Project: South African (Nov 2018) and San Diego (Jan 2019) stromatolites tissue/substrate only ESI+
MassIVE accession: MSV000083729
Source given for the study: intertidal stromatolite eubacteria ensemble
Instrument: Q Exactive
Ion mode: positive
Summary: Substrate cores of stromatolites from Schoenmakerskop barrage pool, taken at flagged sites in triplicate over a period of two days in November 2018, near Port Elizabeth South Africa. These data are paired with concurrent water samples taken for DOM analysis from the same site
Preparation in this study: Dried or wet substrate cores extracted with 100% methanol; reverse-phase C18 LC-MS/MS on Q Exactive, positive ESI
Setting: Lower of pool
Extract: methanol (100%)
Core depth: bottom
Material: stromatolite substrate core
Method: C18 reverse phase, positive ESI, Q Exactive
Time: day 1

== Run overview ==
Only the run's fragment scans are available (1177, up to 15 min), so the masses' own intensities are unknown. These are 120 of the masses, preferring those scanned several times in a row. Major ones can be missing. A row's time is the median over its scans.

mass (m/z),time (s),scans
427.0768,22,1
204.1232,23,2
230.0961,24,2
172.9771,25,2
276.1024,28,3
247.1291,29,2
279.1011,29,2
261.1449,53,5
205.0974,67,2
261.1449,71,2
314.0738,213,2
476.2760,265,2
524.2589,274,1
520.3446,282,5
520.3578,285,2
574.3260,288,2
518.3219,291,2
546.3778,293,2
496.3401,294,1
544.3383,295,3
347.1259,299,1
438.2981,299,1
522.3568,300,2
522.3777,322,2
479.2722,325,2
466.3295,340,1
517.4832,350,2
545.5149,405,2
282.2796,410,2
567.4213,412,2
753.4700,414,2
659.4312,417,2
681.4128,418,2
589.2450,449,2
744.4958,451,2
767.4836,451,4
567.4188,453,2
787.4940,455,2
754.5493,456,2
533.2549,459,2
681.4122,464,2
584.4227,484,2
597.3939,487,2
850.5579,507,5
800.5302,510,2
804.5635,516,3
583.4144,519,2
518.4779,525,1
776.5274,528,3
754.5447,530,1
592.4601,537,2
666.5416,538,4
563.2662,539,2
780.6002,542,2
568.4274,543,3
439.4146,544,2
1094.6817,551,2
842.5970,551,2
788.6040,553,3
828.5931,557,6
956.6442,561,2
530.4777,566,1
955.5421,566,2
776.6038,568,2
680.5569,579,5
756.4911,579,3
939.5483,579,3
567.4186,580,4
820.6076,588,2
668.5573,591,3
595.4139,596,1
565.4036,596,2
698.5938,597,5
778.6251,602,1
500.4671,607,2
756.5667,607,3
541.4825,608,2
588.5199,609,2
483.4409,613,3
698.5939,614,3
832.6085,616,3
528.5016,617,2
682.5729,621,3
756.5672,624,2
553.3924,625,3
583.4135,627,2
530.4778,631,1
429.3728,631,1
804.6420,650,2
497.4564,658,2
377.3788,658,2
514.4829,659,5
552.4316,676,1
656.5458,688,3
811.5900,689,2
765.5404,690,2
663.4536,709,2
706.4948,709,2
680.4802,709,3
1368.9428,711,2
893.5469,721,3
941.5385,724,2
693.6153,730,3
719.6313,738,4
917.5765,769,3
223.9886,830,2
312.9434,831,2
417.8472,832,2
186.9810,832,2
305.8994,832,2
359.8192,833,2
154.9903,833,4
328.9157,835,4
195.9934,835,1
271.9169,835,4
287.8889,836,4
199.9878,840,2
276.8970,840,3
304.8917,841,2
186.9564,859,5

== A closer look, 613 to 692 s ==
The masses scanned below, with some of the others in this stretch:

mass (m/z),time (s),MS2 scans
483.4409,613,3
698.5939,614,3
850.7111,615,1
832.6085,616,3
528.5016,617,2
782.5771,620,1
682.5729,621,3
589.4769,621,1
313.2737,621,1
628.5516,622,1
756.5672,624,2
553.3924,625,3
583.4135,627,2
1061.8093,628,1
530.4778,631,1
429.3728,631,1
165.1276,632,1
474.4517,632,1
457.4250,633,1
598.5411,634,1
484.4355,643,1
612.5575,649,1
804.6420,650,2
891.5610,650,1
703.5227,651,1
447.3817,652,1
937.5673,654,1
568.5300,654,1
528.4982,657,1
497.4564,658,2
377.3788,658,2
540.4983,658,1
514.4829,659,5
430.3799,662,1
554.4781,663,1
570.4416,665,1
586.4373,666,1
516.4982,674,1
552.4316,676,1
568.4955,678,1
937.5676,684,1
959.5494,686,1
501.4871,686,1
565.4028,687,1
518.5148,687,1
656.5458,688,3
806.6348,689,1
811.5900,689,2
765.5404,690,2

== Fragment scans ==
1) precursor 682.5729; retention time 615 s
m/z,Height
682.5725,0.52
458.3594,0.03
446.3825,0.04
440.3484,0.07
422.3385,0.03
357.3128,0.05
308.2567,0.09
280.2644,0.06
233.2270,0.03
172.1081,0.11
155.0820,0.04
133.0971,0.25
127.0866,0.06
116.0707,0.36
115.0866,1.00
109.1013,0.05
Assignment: Likely formula C39H75N3O6 ([M+H]+, ion C39H76N3O6+). Confidence 0.91. Class: Carboxylic acids and derivatives.
Fragment ions: 682.5725 precursor; 440.3484 C24H46N3O4+; 357.3128 C20H41N2O3+; 280.2644 C18H34NO+; 172.1081 C7H14N3O2+; 133.0971 C5H13N2O2+; 127.0866 C6H11N2O+; 116.0707 C5H10NO2+; 115.0866 C5H11N2O+; 109.1013 C8H13+
Possible structures for C39H75N3O6 [M+H]+ (probability): 21% CC(C)CCCCCCCCCCCC(=O)OC(CCCCCCCCCCCC(C)C)CC(=O)NCC(=O)NC(CCCN)C(=O)O (in silico); 79% other

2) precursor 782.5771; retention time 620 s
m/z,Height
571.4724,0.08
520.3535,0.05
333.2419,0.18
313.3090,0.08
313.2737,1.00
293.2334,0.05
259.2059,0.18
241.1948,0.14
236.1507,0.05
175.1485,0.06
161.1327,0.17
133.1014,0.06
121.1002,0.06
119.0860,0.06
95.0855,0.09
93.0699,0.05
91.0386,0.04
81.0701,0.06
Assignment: Low-mass fragments fit 161.1327 C12H17+, 133.1014 C10H13+, 119.0860 C9H11+, 95.0855 C7H11+, 81.0701 C6H9+. No formula scored well. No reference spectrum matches.

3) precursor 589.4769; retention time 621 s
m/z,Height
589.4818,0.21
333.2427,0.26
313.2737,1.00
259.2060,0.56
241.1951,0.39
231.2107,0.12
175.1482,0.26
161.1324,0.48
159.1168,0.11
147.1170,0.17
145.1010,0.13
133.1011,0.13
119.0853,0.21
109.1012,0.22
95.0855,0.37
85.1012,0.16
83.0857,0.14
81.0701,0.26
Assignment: Low-mass fragments fit 161.1324 C12H17+, 159.1168 C12H15+, 147.1170 C11H15+, 145.1010 C11H13+, 133.1011 C10H13+, 119.0853 C9H11+, 109.1012 C8H13+, 95.0855 C7H11+, 85.1012 C6H13+, 83.0857 C6H11+, 81.0701 C6H9+. Candidate ion formulas, none certain: C32H65N2O7+ 0.30. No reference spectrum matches.

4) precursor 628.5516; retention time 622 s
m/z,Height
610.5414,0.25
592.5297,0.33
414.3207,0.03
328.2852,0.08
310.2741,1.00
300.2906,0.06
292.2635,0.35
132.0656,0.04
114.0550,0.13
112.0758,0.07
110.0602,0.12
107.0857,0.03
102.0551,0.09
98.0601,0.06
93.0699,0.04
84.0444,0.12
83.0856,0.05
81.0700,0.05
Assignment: A weak lead: Cer 37:1;O5, C37H73NO6, [M+H]+. Confidence 0.78.
Fragment ions: 610.5414 C37H72NO5+; 592.5297 C37H70NO4+; 328.2852 C19H38NO3+; 310.2741 C19H36NO2+; 300.2906 C18H38NO2+; 292.2635 C19H34NO+; 132.0656 C5H10NO3+; 114.0550 C5H8NO2+; 112.0758 C6H10NO+; 110.0602 C6H8NO+; 102.0551 C4H8NO2+; 98.0601 C5H8NO+; 84.0444 C4H6NO+; 83.0856 C6H11+; 81.0700 C6H9+

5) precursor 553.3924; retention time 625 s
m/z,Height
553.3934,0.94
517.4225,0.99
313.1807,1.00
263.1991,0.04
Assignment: Likely CCCCCCCCCCCCOC(=O)CCSCCC(=O)OCCCCCCC(O)CCCCC or a close isomer (C30H58O5S, [M+Na]+). Another ion of the same compound would help confirm this. Confidence 0.75.
Fragment ions: 553.3934 precursor; 313.1807 C15H30NaO3S+; 263.1991 C15H28NaO2+

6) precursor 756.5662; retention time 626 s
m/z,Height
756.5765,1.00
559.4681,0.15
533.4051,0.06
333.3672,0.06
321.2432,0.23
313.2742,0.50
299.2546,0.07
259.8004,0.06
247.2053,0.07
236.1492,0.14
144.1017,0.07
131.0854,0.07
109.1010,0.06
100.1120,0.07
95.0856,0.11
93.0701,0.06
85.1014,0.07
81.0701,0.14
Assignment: The ion is best explained as C42H78NO10+.
Fragment ions: 533.4051 C29H57O8+; 321.2432 C20H33O3+; 313.2742 C19H37O3+; 247.2053 C17H27O+; 236.1492 C10H22NO5+; 144.1017 C7H14NO2+; 131.0854 C10H11+; 109.1010 C8H13+; 100.1120 C6H14N+; 95.0856 C7H11+; 93.0701 C7H9+; 85.1014 C6H13+; 81.0701 C6H9+

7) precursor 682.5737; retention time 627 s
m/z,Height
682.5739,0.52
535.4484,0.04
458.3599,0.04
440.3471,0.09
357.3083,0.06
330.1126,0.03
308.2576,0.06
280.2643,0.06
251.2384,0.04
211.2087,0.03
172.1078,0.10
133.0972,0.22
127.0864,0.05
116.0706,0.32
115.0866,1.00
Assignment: Likely formula C39H75N3O6 ([M+H]+, ion C39H76N3O6+). Confidence 0.92. Class: Carboxylic acids and derivatives.
Fragment ions: 682.5739 precursor; 458.3599 C24H48N3O5+; 440.3471 C24H46N3O4+; 308.2576 C19H34NO2+; 280.2643 C18H34NO+; 172.1078 C7H14N3O2+; 133.0972 C5H13N2O2+; 127.0864 C6H11N2O+; 116.0706 C5H10NO2+; 115.0866 C5H11N2O+
Possible structures for C39H75N3O6 [M+H]+ (probability): 21% CC(C)CCCCCCCCCCCC(=O)OC(CCCCCCCCCCCC(C)C)CC(=O)NCC(=O)NC(CCCN)C(=O)O (in silico); 79% other

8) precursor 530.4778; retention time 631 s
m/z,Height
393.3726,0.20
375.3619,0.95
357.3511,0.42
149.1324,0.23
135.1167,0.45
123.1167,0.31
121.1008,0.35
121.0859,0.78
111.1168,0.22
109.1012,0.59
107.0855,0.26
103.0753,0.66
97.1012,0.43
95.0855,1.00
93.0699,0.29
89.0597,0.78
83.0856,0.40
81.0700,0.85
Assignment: Likely formula C31H60O5 ([M+NH4]+, ion C31H64NO5+). Confidence 0.76.
Fragment ions: 149.1324 C11H17+; 135.1167 C10H15+; 123.1167 C9H15+; 121.1008 C9H13+; 121.0859 C5H13O3+; 111.1168 C8H15+; 109.1012 C8H13+; 107.0855 C8H11+; 103.0753 C5H11O2+; 97.1012 C7H13+; 95.0855 C7H11+; 93.0699 C7H9+; 83.0856 C6H11+; 81.0700 C6H9+

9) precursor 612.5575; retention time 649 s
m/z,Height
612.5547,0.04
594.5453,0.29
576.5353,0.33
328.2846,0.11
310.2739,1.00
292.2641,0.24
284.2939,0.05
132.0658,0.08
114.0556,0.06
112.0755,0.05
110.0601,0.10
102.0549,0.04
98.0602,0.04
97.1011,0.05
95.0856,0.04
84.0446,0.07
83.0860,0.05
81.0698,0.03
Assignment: A weak lead: Cer 37:1;O4, C37H73NO5, [M+H]+. Confidence 0.70.
Fragment ions: 612.5547 precursor; 594.5453 C37H72NO4+; 576.5353 C37H70NO3+; 328.2846 C19H38NO3+; 310.2739 C19H36NO2+; 292.2641 C19H34NO+; 284.2939 C18H38NO+; 132.0658 C5H10NO3+; 114.0556 C5H8NO2+; 112.0755 C6H10NO+; 110.0601 C6H8NO+; 102.0549 C4H8NO2+; 97.1011 C7H13+; 84.0446 C4H6NO+; 83.0860 C6H11+

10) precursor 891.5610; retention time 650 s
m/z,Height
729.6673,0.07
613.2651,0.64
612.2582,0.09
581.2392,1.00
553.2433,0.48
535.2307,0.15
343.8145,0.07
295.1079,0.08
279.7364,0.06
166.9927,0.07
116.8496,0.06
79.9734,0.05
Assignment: Ion formula probably C54H75N4O7+. Another ion of the same compound would help confirm this. Confidence 0.51.
Fragment ions: 613.2651 C34H37N4O7+; 581.2392 C33H33N4O6+; 553.2433 C32H33N4O5+; 535.2307 C29H33N3O7+•; 295.1079 C17H15N2O3+; 166.9927 C2H3N2O7+

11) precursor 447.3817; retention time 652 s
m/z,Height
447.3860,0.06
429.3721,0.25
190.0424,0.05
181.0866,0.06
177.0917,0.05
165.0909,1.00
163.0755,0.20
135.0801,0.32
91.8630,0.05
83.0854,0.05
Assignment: Likely formula C29H50O3 ([M+H]+, ion C29H51O3+). Confidence 0.86.
Fragment ions: 447.3860 precursor; 429.3721 C29H49O2+; 181.0866 C10H13O3+; 177.0917 C11H13O2+; 165.0909 C10H13O2+; 163.0755 C10H11O2+; 135.0801 C9H11O+; 83.0854 C6H11+
Possible structures for C29H50O3 [M+H]+ (probability): 50% Tocopherylquinone, CC1=C(C)C(=O)C(CCC(C)(O)CCCC(C)CCCC(C)CCCC(C)C)=C(C)C1=O; 6% CC1=C(C)C(=O)C2(CCC(C)CCCC(C)CCCC(C)CCCC(C)C)OC2(C)C1=O; 6% CC1=C(C)C2=C(CCC(C)(CCCC(C)CCCC(C)CCCC(C)C)O2)C(C)(O)C1=O; 5% Cc1c(O)c(C)c2c(c1CO)OC(C)(CCCC(C)CCCC(C)CCCC(C)C)CC2; 4% CC1=C(C)C(C)(O)C(=O)C2=C1OC(C)(CCCC(C)CCCC(C)CCCC(C)C)CC2; 29% other

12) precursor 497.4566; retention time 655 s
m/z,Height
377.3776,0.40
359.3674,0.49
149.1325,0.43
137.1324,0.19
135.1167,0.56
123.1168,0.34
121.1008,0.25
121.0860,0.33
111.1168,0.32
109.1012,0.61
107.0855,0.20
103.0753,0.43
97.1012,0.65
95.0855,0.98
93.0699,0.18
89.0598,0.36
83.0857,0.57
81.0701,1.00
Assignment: Ion formula probably C31H61O4+. Confidence 0.67.
Fragment ions: 377.3776 C26H49O+; 149.1325 C11H17+; 137.1324 C10H17+; 135.1167 C10H15+; 123.1168 C9H15+; 121.1008 C9H13+; 121.0860 C5H13O3+; 111.1168 C8H15+; 109.1012 C8H13+; 107.0855 C8H11+; 103.0753 C5H11O2+; 97.1012 C7H13+; 95.0855 C7H11+; 93.0699 C7H9+; 83.0857 C6H11+; 81.0701 C6H9+

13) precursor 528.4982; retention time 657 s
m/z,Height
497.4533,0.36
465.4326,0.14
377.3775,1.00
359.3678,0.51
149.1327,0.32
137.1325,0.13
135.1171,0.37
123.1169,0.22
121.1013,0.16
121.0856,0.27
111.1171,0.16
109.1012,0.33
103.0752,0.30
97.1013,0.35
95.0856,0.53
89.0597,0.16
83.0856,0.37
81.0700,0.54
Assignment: Low-mass fragments fit 149.1327 C11H17+, 137.1325 C10H17+, 135.1171 C10H15+, 123.1169 C9H15+, 121.1013 C9H13+, 121.0856 C5H13O3+, 111.1171 C8H15+, 109.1012 C8H13+, 97.1013 C7H13+, 95.0856 C7H11+, 89.0597 C4H9O2+, 83.0856 C6H11+, 81.0700 C6H9+. Often a marker: 89.0597 (polyethylene glycol unit); isomers are possible. Candidate ion formulas, none certain: C32H66NO4+ 0.43. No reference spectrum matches.

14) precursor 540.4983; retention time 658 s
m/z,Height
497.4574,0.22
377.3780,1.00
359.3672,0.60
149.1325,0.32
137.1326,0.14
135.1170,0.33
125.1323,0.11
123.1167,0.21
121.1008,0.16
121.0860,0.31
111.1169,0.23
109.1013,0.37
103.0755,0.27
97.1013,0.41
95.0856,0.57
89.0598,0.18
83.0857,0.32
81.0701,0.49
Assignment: Candidate ion formulas, none certain: C33H66NO4+ 0.89. If C33H66NO4+: fragment formulas: 497.4574 C31H61O4+, 377.3780 C26H49O+, 149.1325 C11H17+, 137.1326 C10H17+, 135.1170 C10H15+, 125.1323 C9H17+, 123.1167 C9H15+, 121.1008 C9H13+, 121.0860 C5H13O3+, 111.1169 C8H15+, 109.1013 C8H13+, 103.0755 C5H11O2+, 97.1013 C7H13+, 95.0856 C7H11+, 83.0857 C6H11+, 81.0701 C6H9+. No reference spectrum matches.

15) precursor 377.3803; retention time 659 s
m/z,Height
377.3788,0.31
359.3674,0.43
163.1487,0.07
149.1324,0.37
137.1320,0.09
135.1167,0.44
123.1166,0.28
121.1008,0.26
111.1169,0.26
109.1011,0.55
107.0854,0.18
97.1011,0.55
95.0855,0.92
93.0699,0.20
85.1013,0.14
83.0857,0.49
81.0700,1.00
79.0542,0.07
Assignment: Low-mass fragments fit 163.1487 C12H19+, 149.1324 C11H17+, 137.1320 C10H17+, 135.1167 C10H15+, 123.1166 C9H15+, 121.1008 C9H13+, 111.1169 C8H15+, 109.1011 C8H13+, 107.0854 C8H11+, 97.1011 C7H13+, 95.0855 C7H11+, 93.0699 C7H9+, 85.1013 C6H13+, 83.0857 C6H11+, 81.0700 C6H9+, 79.0542 C6H7+. No formula scored well. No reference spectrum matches.

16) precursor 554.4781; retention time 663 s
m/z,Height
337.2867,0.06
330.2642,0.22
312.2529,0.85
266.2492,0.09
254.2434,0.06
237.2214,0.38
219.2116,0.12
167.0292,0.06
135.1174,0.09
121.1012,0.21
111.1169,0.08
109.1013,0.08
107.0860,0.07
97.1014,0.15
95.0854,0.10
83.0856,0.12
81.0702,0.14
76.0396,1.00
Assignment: Likely formula C33H63NO5 ([M+H]+, ion C33H64NO5+). Confidence 0.99. Class: Carboxylic acids and derivatives.
Fragment ions: 330.2642 C18H36NO4+; 312.2529 C18H34NO3+; 266.2492 C17H32NO+; 237.2214 C16H29O+; 219.2116 C16H27+; 135.1174 C10H15+; 121.1012 C9H13+; 111.1169 C8H15+; 109.1013 C8H13+; 107.0860 C8H11+; 97.1014 C7H13+; 95.0854 C7H11+; 83.0856 C6H11+; 81.0702 C6H9+; 76.0396 C2H6NO2+
Possible structures for C33H63NO5 [M+H]+ (probability): 10% Topostin B-553, CCCCCCCCCCCCCC(CC(=O)NCC(=O)O)OC(=O)CCCCCCCCCCCC(C)C; 5% CC(C)CCCCCCCCCCCC(=O)OC(CCCCCCCCCCC(C)C)CC(=O)NCC(=O)O; 85% other

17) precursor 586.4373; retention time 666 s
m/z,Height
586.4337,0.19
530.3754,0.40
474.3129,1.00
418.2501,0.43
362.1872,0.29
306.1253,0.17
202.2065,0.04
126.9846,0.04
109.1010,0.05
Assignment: Likely formula C36H60NO3P ([M+H]+, ion C36H61NO3P+). Confidence 0.81.
Fragment ions: 586.4337 precursor; 530.3754 C32H53NO3P+; 474.3129 C28H45NO3P+; 418.2501 C24H37NO3P+; 362.1872 C20H29NO3P+; 306.1253 C16H21NO3P+; 109.1010 C8H13+
Possible structures for C36H60NO3P [M+H]+ (probability): 11% CCCCN(CCCC)P(=O)(Oc1ccc(C(C)(C)C)cc1C(C)(C)C)Oc1ccc(C(C)(C)C)cc1C(C)(C)C (in silico); 3% CC(C)(C)c1cc(C(C)(C)C)c(OP(N)(=O)Oc2c(C(C)(C)C)cc(C(C)(C)C)cc2C(C)(C)C)c(C(C)(C)C)c1 (in silico); 86% other

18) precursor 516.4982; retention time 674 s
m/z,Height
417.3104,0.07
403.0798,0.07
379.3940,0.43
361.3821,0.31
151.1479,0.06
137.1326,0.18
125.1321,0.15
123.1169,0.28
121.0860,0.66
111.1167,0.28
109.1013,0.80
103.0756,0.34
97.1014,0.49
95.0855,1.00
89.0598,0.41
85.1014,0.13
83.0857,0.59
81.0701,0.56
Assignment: Likely formula C31H62O4 ([M+NH4]+, ion C31H66NO4+). Confidence 0.96.
Fragment ions: 151.1479 C11H19+; 137.1326 C10H17+; 125.1321 C9H17+; 123.1169 C9H15+; 121.0860 C5H13O3+; 111.1167 C8H15+; 109.1013 C8H13+; 103.0756 C5H11O2+; 97.1014 C7H13+; 95.0855 C7H11+; 85.1014 C6H13+; 83.0857 C6H11+; 81.0701 C6H9+

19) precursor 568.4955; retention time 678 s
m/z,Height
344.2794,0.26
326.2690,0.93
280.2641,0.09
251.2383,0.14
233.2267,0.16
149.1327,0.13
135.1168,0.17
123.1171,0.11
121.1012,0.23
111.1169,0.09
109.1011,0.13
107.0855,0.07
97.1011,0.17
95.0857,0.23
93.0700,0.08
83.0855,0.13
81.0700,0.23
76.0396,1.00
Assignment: Likely formula C34H65NO5 ([M+H]+, ion C34H66NO5+). Confidence 1.00.
Fragment ions: 344.2794 C19H38NO4+; 326.2690 C19H36NO3+; 280.2641 C18H34NO+; 251.2383 C17H31O+; 233.2267 C17H29+; 149.1327 C11H17+; 135.1168 C10H15+; 123.1171 C9H15+; 121.1012 C9H13+; 111.1169 C8H15+; 109.1011 C8H13+; 107.0855 C8H11+; 97.1011 C7H13+; 95.0857 C7H11+; 93.0700 C7H9+; 83.0855 C6H11+; 81.0700 C6H9+; 76.0396 C2H6NO2+
Possible structures for C34H65NO5 [M+H]+ (probability): 48% CC(C)CCCCCCCCCCCC(=O)OC(CCCCCCCCCCCC(C)C)CC(=O)NCC(=O)O; 52% other

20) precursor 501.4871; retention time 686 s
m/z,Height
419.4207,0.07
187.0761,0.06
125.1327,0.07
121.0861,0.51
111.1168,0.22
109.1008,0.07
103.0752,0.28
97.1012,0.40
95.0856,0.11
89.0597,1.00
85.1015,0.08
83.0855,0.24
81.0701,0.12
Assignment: Ion formula C31H65O4+; adduct and structure open. Confidence 0.96.
Fragment ions: 125.1327 C9H17+; 121.0861 C5H13O3+; 111.1168 C8H15+; 109.1008 C8H13+; 103.0752 C5H11O2+; 97.1012 C7H13+; 95.0856 C7H11+; 85.1015 C6H13+; 83.0855 C6H11+; 81.0701 C6H9+

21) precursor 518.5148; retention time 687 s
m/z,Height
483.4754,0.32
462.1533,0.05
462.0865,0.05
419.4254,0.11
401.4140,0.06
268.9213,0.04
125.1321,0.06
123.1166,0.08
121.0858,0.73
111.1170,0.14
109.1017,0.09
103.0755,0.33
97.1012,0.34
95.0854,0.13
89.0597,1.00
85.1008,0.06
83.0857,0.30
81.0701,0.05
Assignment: Ion formula C31H68NO4+; adduct and structure open. Another ion of the same compound would help confirm this. Confidence 0.91.
Fragment ions: 483.4754 C31H63O3+; 419.4254 C29H55O+; 401.4140 C29H53+; 125.1321 C9H17+; 123.1166 C9H15+; 121.0858 C5H13O3+; 111.1170 C8H15+; 109.1017 C8H13+; 103.0755 C5H11O2+; 97.1012 C7H13+; 95.0854 C7H11+; 85.1008 C6H13+; 83.0857 C6H11+; 81.0701 C6H9+

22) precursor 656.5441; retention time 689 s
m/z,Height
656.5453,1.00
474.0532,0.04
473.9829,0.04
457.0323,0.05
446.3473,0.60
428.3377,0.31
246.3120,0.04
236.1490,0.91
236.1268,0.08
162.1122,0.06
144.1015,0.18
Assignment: [M+H]+ of DGTS 28:0, C38H73NO7 (rule-based lipid annotation). Only the total of carbons and double bonds is known.
Fragment ions: 656.5453 precursor; 446.3473 C24H48NO6+; 428.3377 C24H46NO5+; 236.1490 C10H22NO5+; 162.1122 C7H16NO3+; 144.1015 C7H14NO2+

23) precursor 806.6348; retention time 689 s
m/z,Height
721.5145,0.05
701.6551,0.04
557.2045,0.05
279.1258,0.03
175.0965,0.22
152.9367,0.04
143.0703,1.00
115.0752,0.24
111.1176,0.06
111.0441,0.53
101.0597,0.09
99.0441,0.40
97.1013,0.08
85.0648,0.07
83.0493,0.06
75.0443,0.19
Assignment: Low-mass fragments fit 143.0703 C7H11O3+, 111.1176 C8H15+, 111.0441 C6H7O2+, 101.0597 C5H9O2+, 99.0441 C5H7O2+, 97.1013 C7H13+, 85.0648 C5H9O+, 83.0493 C5H7O+, 75.0443 C3H7O2+. No formula scored well. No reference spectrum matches.

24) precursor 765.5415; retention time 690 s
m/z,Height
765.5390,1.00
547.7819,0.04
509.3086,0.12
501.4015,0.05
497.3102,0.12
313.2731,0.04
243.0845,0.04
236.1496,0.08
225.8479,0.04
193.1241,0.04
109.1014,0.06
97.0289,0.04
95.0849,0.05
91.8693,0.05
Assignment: Ion formula probably C42H79NaO8P+.

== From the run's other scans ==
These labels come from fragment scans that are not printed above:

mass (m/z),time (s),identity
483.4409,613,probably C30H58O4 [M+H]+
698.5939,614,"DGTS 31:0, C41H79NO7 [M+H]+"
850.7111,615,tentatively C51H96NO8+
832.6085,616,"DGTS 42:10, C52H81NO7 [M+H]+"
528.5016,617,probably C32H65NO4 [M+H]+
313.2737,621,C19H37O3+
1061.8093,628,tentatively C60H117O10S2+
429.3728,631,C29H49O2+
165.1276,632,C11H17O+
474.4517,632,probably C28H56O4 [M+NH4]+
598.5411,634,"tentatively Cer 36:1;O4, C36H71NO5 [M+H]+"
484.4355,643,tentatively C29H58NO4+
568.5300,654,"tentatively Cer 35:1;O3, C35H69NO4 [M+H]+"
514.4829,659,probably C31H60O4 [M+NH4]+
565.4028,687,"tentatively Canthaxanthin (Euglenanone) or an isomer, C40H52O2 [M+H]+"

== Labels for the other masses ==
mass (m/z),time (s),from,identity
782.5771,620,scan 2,unlabelled
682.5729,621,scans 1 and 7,probably C39H75N3O6 [M+H]+
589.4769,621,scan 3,unlabelled
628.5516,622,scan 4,"tentatively Cer 37:1;O5, C37H73NO6 [M+H]+"
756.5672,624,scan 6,C42H78NO10+
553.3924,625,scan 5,"likely CCCCCCCCCCCCOC(=O)CCSCCC(=O)OCCCCCCC(O)CCCCC or an isomer, C30H58O5S [M+Na]+, usually a lab contaminant"
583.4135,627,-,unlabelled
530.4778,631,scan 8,probably C31H60O5 [M+NH4]+
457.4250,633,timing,probably [M+H]+ of the molecule that gives 474.4517 (C28H56O4)
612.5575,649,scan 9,"tentatively Cer 37:1;O4, C37H73NO5 [M+H]+"
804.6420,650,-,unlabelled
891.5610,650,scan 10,tentatively C54H75N4O7+
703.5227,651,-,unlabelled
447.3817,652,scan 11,probably C29H50O3 [M+H]+
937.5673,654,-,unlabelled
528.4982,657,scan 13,unlabelled
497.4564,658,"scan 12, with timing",probably [M+H]+ of the molecule that gives 514.4829 (C31H60O4)
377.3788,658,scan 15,unlabelled
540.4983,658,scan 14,unlabelled
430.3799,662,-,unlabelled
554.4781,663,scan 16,probably C33H63NO5 [M+H]+
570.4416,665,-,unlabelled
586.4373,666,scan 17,probably C36H60NO3P [M+H]+
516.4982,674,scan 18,probably C31H62O4 [M+NH4]+
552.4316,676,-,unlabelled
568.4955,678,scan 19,probably C34H65NO5 [M+H]+
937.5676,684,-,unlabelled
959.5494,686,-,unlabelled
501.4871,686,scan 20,C31H65O4+
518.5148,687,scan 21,probably C31H68NO4+
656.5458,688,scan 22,"DGTS 28:0, C38H73NO7 [M+H]+"
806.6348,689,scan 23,unlabelled
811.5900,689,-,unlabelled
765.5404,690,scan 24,tentatively C42H79NaO8P+

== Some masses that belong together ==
- At 632 s, 2 masses probably come from one molecule, C28H56O4: 474.4517 [M+NH4]+ and 457.4250 [M+H]+.
- At 659 s, 2 masses probably come from one molecule, C31H60O4: 514.4829 [M+NH4]+ and 497.4564 [M+H]+.